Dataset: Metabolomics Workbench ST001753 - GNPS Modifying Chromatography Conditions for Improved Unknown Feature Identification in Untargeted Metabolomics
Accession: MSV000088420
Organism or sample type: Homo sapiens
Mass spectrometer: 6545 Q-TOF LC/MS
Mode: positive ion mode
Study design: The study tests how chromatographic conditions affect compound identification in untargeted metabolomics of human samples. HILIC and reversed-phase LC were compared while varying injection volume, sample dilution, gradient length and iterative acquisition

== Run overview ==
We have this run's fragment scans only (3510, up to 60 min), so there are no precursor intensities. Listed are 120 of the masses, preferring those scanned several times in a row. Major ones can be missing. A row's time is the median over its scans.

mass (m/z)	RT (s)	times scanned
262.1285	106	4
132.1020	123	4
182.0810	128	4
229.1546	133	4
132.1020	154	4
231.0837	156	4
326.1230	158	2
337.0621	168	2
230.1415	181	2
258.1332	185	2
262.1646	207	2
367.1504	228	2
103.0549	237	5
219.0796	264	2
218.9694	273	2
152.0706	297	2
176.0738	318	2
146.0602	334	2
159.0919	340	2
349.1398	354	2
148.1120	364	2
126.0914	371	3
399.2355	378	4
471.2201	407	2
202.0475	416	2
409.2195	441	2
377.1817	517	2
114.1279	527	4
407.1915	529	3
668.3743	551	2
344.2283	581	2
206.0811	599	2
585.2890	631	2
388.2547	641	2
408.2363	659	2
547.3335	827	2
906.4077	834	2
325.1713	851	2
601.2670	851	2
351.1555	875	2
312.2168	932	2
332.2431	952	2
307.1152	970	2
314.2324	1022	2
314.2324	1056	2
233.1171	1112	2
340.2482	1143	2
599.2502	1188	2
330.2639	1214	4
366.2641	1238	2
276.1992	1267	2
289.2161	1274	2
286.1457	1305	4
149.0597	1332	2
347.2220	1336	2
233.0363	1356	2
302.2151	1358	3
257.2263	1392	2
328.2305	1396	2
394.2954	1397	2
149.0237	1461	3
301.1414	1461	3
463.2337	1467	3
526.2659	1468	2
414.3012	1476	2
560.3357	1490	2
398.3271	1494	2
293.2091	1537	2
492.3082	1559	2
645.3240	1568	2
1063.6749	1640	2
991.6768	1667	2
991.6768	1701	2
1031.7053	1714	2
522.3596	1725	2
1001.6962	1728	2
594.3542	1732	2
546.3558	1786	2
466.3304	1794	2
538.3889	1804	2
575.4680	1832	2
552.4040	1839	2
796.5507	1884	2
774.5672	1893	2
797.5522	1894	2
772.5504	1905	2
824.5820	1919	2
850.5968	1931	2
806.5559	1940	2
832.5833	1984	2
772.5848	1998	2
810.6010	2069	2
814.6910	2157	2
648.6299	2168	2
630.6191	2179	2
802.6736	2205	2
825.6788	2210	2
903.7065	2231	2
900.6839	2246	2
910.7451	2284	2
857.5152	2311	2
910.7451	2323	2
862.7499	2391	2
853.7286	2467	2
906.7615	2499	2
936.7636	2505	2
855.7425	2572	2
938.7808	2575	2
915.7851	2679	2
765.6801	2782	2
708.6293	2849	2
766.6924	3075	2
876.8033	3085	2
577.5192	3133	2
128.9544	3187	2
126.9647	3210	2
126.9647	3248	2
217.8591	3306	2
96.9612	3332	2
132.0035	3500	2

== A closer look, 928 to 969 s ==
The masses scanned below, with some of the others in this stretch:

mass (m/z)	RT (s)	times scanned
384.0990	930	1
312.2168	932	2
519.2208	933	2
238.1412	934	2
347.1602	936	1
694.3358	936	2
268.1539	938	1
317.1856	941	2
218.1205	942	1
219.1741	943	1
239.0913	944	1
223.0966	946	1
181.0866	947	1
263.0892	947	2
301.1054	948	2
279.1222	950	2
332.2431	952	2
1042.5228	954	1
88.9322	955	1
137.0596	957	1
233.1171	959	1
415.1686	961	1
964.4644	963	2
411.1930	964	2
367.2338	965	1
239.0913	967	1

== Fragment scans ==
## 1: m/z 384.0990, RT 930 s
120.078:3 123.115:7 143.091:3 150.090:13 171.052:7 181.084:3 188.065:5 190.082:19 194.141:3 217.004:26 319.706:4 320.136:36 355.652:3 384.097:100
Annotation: [M+Na]+ of C17H19N3O4S, probably Omeprazole sulfone, COc1ccc2nc(S(=O)(=O)Cc3ncc(C)c(OC)c3C)[nH]c2c1. Confidence 0.81. Likely class: Benzimidazoles.
Possible structures for C17H19N3O4S [M+Na]+ (probability): Omeprazole sulfone, COc1ccc2nc(S(=O)(=O)Cc3ncc(C)c(OC)c3C)[nH]c2c1 0.81 | 5-hydroxyomeprazole, COc1ccc2nc([S+]([O-])Cc3ncc(CO)c(OC)c3C)[nH]c2c1 0.05 | something else 0.14
Annotated peaks: m/z 120.078 C6H11NNa+ | m/z 171.052 C8H8N2NaO+ | m/z 181.084 C8H14NaO3+ | m/z 188.065 C6H10N3O4+ | m/z 190.082 C6H12N3O4+ | m/z 217.004 C8H6N2NaO2S+ | m/z 320.136 C17H19N3NaO2+ | m/z 384.097 precursor

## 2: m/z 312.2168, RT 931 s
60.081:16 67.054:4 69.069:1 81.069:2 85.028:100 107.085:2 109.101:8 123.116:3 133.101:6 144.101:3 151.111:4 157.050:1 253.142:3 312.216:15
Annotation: acylcarnitine; CAR 10:2; C17H29NO4; [M+H]+.
Annotated peaks: m/z 60.081 C3H10N+ | m/z 67.054 C5H7+ | m/z 85.028 C4H5O2+ | m/z 109.101 C8H13+ | m/z 133.101 C10H13+ | m/z 151.111 C10H15O+ | m/z 312.216 precursor

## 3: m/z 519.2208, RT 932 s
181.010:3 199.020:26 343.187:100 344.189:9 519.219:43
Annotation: C25H36NaO10+; most likely C25H36O10 as [M+Na]+. No structure assigned. Confidence 0.93.
Annotated peaks: m/z 199.020 C6H8NaO6+ | m/z 343.187 C19H28NaO4+ | m/z 519.219 precursor

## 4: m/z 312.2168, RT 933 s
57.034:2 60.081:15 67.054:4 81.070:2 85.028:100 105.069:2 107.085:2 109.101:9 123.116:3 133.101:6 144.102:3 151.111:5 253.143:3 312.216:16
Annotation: acylcarnitine; CAR 10:2; C17H29NO4; [M+H]+.
Annotated peaks: m/z 60.081 C3H10N+ | m/z 67.054 C5H7+ | m/z 85.028 C4H5O2+ | m/z 109.101 C8H13+ | m/z 133.101 C10H13+ | m/z 151.111 C10H15O+ | m/z 312.216 precursor

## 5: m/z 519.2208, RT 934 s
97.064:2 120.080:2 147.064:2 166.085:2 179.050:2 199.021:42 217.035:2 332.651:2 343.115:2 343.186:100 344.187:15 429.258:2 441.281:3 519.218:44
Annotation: C25H36NaO10+; most likely C25H36O10 as [M+Na]+. No structure assigned. Confidence 0.91.
Annotated peaks: m/z 199.021 C6H8NaO6+ | m/z 343.186 C19H28NaO4+ | m/z 519.218 precursor

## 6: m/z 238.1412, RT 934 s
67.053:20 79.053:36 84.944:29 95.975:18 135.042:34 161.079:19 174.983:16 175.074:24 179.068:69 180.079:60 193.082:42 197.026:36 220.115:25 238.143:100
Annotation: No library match. No formula scored well. Neutral losses: C2H7N to 193.082, C3H9N to 179.068. By mass alone: 67.053 C5H7+.

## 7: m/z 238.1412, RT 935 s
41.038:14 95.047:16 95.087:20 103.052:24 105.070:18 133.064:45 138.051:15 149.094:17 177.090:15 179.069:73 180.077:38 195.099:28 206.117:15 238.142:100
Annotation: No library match. No formula scored well. By mass alone: 41.038 C3H5+.

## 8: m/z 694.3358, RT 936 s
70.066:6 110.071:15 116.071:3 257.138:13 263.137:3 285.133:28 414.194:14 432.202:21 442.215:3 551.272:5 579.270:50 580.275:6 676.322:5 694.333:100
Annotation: C38H44N7O6+; most likely C38H43N7O6 as [M+H]+. No structure assigned. Confidence 0.98.
Annotated peaks: m/z 70.066 C4H8N+ | m/z 110.071 C5H8N3+ | m/z 116.071 C5H10NO2+ | m/z 432.202 C24H26N5O3+ | m/z 442.215 C32H28NO+ | m/z 676.322 C38H42N7O5+ | m/z 694.333 precursor

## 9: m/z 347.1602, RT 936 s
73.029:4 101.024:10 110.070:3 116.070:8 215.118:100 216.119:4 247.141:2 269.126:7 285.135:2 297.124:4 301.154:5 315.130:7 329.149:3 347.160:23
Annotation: C18H23N2O5+; most likely C18H22N2O5 as [M+H]+. No structure assigned. Confidence 0.87.
Annotated peaks: m/z 101.024 C4H5O3+ | m/z 116.070 C5H10NO2+ | m/z 215.118 C13H15N2O+ | m/z 269.126 C16H17N2O2+ | m/z 301.154 C17H21N2O3+ | m/z 347.160 precursor

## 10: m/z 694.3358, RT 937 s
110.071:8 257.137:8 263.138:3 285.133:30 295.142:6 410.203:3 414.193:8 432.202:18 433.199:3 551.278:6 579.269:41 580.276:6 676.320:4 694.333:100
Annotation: C38H44N7O6+; most likely C38H43N7O6 as [M+H]+. No structure assigned. Confidence 0.98. Likely class: Polypeptides.
Annotated peaks: m/z 110.071 C5H8N3+ | m/z 263.138 C14H19N2O3+ | m/z 410.203 C18H28N5O6+ | m/z 432.202 C24H26N5O3+ | m/z 580.276 C35H38N3O5+ | m/z 676.320 C38H42N7O5+ | m/z 694.333 precursor

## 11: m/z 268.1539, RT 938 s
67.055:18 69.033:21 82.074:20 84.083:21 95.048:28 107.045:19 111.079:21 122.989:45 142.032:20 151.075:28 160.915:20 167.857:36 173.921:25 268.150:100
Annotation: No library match. No formula scored well. By mass alone: 67.055 C5H7+.

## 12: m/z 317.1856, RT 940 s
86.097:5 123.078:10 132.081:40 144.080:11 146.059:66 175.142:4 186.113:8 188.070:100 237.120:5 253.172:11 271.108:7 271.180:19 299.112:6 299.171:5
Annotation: C18H25N2O3+; most likely C18H24N2O3 as [M+H]+. No structure assigned. Confidence 0.95.
Annotated peaks: m/z 86.097 C5H12N+ | m/z 132.081 C9H10N+ | m/z 144.080 C10H10N+ | m/z 146.059 C9H8NO+ | m/z 186.113 C9H16NO3+ | m/z 188.070 C11H10NO2+ | m/z 271.180 C17H23N2O+

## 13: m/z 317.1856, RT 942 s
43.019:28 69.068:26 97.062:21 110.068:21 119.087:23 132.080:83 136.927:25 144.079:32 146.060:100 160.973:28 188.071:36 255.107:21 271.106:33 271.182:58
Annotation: C18H25N2O3+; most likely C18H24N2O3 as [M+H]+. No structure assigned.

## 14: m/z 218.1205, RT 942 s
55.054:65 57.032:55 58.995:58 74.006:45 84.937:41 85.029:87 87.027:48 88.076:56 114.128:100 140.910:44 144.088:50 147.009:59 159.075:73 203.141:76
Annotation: Tentative composition C10H20NO2S+. The call may need more than this one scan.

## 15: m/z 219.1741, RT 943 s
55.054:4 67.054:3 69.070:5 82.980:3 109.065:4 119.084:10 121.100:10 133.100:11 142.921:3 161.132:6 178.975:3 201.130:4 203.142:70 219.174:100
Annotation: [M+H-H2O]+ of C15H24O2; a weak lead is 3,5-Di-tert-butyl-4-hydroxybenzyl alcohol, CC(C)(C)c1cc(CO)cc(C(C)(C)C)c1O or something close to it. Confidence 0.56. Likely class: Benzene and substituted derivatives.
Possible structures for C15H24O2 [M+H-H2O]+ (probability): 3,5-Di-tert-butyl-4-hydroxybenzyl alcohol, CC(C)(C)c1cc(CO)cc(C(C)(C)C)c1O 0.32 | 2,6-di-tert-butyl-4-methoxyphenol, COc1cc(C(C)(C)C)c(O)c(C(C)(C)C)c1 0.03 | something else 0.65
Annotated peaks: m/z 55.054 C4H7+ | m/z 67.054 C5H7+ | m/z 69.070 C5H9+ | m/z 109.065 C7H9O+ | m/z 121.100 C9H13+ | m/z 161.132 C12H17+ | m/z 203.142 C14H19O+ | m/z 219.174 precursor

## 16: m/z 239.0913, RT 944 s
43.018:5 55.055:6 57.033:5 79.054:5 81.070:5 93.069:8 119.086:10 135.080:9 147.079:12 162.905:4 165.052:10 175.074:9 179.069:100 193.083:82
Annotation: Tentative composition C12H15O5+. The call may need more than this one scan.

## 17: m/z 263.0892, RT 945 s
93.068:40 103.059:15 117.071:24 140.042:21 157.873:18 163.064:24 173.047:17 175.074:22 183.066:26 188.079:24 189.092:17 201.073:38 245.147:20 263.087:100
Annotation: Tentative composition C12H16NaO5+.

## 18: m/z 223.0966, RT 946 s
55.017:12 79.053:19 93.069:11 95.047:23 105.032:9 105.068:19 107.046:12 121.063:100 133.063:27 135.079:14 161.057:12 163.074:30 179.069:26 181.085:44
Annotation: Tentative composition C12H15O4+. The call may need more than this one scan.

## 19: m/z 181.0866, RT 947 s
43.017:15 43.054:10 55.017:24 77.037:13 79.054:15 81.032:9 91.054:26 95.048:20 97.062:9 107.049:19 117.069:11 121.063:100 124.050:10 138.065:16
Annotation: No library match. No formula scored well. By mass alone: 117.069 C9H9+, 91.054 C7H7+, 79.054 C6H7+, 55.017 C3H3O+, 43.054 C3H7+, 43.017 C2H3O+. Possible markers: 91.054 (benzyl or tropylium).

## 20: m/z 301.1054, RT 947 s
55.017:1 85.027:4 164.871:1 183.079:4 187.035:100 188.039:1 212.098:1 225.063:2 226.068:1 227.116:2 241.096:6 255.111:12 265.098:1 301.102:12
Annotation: Ion formula C15H18NaO5+; adduct and structure open. Another ion of the same compound would help confirm this. Much of the strong signal is not assigned to this ion.

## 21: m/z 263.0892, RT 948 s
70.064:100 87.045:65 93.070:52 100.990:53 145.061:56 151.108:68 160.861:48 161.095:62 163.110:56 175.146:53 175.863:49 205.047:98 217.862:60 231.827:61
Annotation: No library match. No formula scored well. By mass alone: 93.070 C7H9+.

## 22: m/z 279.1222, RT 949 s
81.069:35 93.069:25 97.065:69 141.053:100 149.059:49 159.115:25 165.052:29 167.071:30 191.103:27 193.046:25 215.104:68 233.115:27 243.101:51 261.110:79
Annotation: Ion formula C15H19O5+; adduct and structure open. A better scan would help confirm this.

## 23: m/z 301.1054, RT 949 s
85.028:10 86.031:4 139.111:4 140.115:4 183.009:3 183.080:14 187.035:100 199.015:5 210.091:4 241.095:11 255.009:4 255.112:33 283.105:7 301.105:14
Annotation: Ion formula C15H18NaO5+; adduct and structure open. Another ion of the same compound would help confirm this. Confidence 0.93.
Annotated peaks: m/z 85.028 C4H5O2+ | m/z 183.080 C13H11O+ | m/z 187.035 C9H8NaO3+ | m/z 301.105 precursor

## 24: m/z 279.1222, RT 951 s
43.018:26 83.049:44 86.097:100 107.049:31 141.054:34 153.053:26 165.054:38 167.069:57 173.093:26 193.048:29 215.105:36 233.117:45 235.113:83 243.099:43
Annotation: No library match. No formula scored well. Neutral losses: CH2O2 to 233.117, CH2O2 + H2O to 215.105. By mass alone: 86.097 C5H12N+, 83.049 C5H7O+, 43.018 C2H3O+. Possible markers: 86.097 (leucine or isoleucine immonium).

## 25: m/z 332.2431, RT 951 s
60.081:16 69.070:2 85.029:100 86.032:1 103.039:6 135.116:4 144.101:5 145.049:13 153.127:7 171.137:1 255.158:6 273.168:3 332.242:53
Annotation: acylcarnitine; CAR 10:0;O; C17H33NO5; [M+H]+. The places of the oxygens and of any double bond are not determined.
Annotated peaks: m/z 60.081 C3H10N+ | m/z 85.029 C4H5O2+ | m/z 103.039 C4H7O3+ | m/z 135.116 C10H15+ | m/z 144.101 C7H14NO2+ | m/z 145.049 C6H9O4+ | m/z 153.127 C10H17O+ | m/z 255.158 C14H23O4+ | m/z 332.242 precursor

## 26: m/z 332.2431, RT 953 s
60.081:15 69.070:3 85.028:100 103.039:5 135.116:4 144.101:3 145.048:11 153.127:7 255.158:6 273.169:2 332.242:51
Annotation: Fragments are those of a acylcarnitine. Mass fits CAR 10:0;O, C17H33NO5, as [M+H]+.
Annotated peaks: m/z 60.081 C3H10N+ | m/z 85.028 C4H5O2+ | m/z 103.039 C4H7O3+ | m/z 145.048 C6H9O4+ | m/z 153.127 C10H17O+ | m/z 255.158 C14H23O4+ | m/z 332.242 precursor

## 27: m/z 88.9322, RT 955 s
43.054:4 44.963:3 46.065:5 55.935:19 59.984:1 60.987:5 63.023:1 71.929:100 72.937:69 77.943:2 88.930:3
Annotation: Reads as inorganic or metal-containing ion. Confidence 0.80.

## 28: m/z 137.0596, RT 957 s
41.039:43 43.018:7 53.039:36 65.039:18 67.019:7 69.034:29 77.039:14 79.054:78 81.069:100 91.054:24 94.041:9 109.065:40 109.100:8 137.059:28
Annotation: Ion formula C8H9O2+; adduct and structure open. Confidence 1.00.
Annotated peaks: m/z 41.039 C3H5+ | m/z 43.018 C2H3O+ | m/z 53.039 C4H5+ | m/z 65.039 C5H5+ | m/z 67.019 C4H3O+ | m/z 69.034 C4H5O+ | m/z 77.039 C6H5+ | m/z 79.054 C6H7+ | m/z 81.069 C6H9+ | m/z 91.054 C7H7+ | m/z 109.065 C7H9O+ | m/z 137.059 precursor

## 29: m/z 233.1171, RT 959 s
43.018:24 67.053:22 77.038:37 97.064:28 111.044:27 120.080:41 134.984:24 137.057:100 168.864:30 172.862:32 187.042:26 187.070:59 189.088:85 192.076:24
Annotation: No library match. No formula scored well. By mass alone: 111.044 C6H7O2+, 77.038 C6H5+, 43.018 C2H3O+.

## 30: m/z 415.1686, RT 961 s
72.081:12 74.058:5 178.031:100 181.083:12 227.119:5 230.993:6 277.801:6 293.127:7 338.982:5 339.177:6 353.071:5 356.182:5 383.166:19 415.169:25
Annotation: [M+H]+ of C22H26N2O4S; best candidate, uncertain: Diltiazem, COc1ccc(C2Sc3ccccc3N(CCN(C)C)C(=O)C2OC(C)=O)cc1. Confidence 0.58.
Possible structures for C22H26N2O4S [M+H]+ (probability): Diltiazem, COc1ccc(C2Sc3ccccc3N(CCN(C)C)C(=O)C2OC(C)=O)cc1 0.58 | something else 0.42
Annotated peaks: m/z 72.081 C4H10N+ | m/z 178.031 C9H8NOS+ | m/z 293.127 C18H17N2O2+ | m/z 415.169 precursor

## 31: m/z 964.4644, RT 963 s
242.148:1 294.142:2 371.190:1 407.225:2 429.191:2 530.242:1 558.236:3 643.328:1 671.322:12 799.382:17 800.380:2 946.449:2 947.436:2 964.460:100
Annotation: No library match. No formula scored well. Neutral losses: NH3 to 947.436, H2O to 946.449.

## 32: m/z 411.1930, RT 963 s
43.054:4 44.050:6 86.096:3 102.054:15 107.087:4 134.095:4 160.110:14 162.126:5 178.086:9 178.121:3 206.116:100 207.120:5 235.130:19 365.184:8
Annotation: Quinaprilat, CC(NC(CCc1ccccc1)C(=O)O)C(=O)N1Cc2ccccc2CC1C(=O)O or a close isomer (C23H26N2O5, [M+H]+). Confidence 0.93. Likely class: Carboxylic acids and derivatives.
Annotated peaks: m/z 44.050 C2H6N+ | m/z 102.054 C4H8NO2+ | m/z 178.086 C10H12NO2+ | m/z 206.116 C12H16NO2+ | m/z 235.130 C9H19N2O5+ | m/z 365.184 C22H25N2O3+

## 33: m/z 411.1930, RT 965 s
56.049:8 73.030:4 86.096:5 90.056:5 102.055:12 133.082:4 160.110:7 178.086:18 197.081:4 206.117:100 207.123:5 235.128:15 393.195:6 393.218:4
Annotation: [M+H]+ of C23H26N2O5; a weak lead is Quinaprilat, CC(NC(CCc1ccccc1)C(=O)O)C(=O)N1Cc2ccccc2CC1C(=O)O or something close to it. Confidence 0.58.
Annotated peaks: m/z 56.049 C3H6N+ | m/z 86.096 C5H12N+ | m/z 90.056 C3H8NO2+ | m/z 102.055 C4H8NO2+ | m/z 178.086 C10H12NO2+ | m/z 197.081 C10H13O4+ | m/z 206.117 C12H16NO2+ | m/z 207.123 C9H19O5+ | m/z 235.128 C9H19N2O5+

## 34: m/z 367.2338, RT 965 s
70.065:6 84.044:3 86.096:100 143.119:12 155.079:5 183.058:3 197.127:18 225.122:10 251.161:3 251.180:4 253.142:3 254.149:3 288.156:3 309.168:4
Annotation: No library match. Formula candidates: C18H31N4O4+ 0.08. By mass alone: 143.119 C7H15N2O+, 86.096 C5H12N+, 70.065 C4H8N+. Possible markers: 86.096 (leucine or isoleucine immonium).

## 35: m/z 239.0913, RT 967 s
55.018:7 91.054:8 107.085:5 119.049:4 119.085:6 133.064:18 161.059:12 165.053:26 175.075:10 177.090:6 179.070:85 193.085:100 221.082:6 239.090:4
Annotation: C12H15O5+; most likely C12H14O5 as [M+H]+. No structure assigned. Confidence 0.79.
Possible structures for C12H14O5 [M+H]+ (probability): 3-carboxy-4-methyl-5-propylene-2-furanpropanoic acid, CC=Cc1oc(CCC(=O)O)c(C(=O)O)c1C 0.22 | 3,4-dimethyl-5-carboxyethyl-2-furanacrylic acid, Cc1c(C=CC(=O)O)oc(CCC(=O)O)c1C 0.05 | something else 0.73
Annotated peaks: m/z 55.018 C3H3O+ | m/z 91.054 C7H7+ | m/z 107.085 C8H11+ | m/z 119.049 C8H7O+ | m/z 119.085 C9H11+ | m/z 133.064 C9H9O+ | m/z 161.059 C10H9O2+ | m/z 165.053 C9H9O3+ | m/z 175.075 C11H11O2+ | m/z 177.090 C11H13O2+ | m/z 179.070 C10H11O3+ | m/z 193.085 C11H13O3+ | m/z 221.082 C12H13O4+ | m/z 239.090 precursor

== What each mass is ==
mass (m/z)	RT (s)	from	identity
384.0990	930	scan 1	likely Omeprazole sulfone, C17H19N3O4S [M+Na]+
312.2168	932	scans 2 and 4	CAR 10:2, C17H29NO4 [M+H]+
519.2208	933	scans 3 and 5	probably C25H36O10 [M+Na]+
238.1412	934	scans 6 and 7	no label
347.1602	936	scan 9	probably C18H22N2O5 [M+H]+
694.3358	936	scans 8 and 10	probably C38H43N7O6 [M+H]+
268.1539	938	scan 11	no label
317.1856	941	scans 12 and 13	probably C18H24N2O3 [M+H]+
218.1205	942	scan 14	tentatively C10H20NO2S+
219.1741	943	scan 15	tentatively 3,5-Di-tert-butyl-4-hydroxybenzyl alcohol or an isomer, C15H24O2 [M+H-H2O]+, usually a lab contaminant
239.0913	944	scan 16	tentatively C12H15O5+
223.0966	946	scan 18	tentatively C12H15O4+
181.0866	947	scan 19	no label
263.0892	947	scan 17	tentatively C12H16NaO5+
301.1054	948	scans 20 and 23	probably C15H18NaO5+ (the spectrum may be mixed)
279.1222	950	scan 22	probably C15H19O5+
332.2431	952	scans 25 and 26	CAR 10:0;O, C17H33NO5 [M+H]+
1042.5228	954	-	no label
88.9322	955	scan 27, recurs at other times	probably an inorganic or metal-containing ion (perhaps background, or a peak's tail)
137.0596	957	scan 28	C8H9O2+
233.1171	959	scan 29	no label
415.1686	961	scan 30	tentatively Diltiazem, C22H26N2O4S [M+H]+
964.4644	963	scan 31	no label
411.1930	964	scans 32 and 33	Quinaprilat or an isomer, C23H26N2O5 [M+H]+
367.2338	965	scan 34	no label
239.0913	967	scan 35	probably C12H14O5 [M+H]+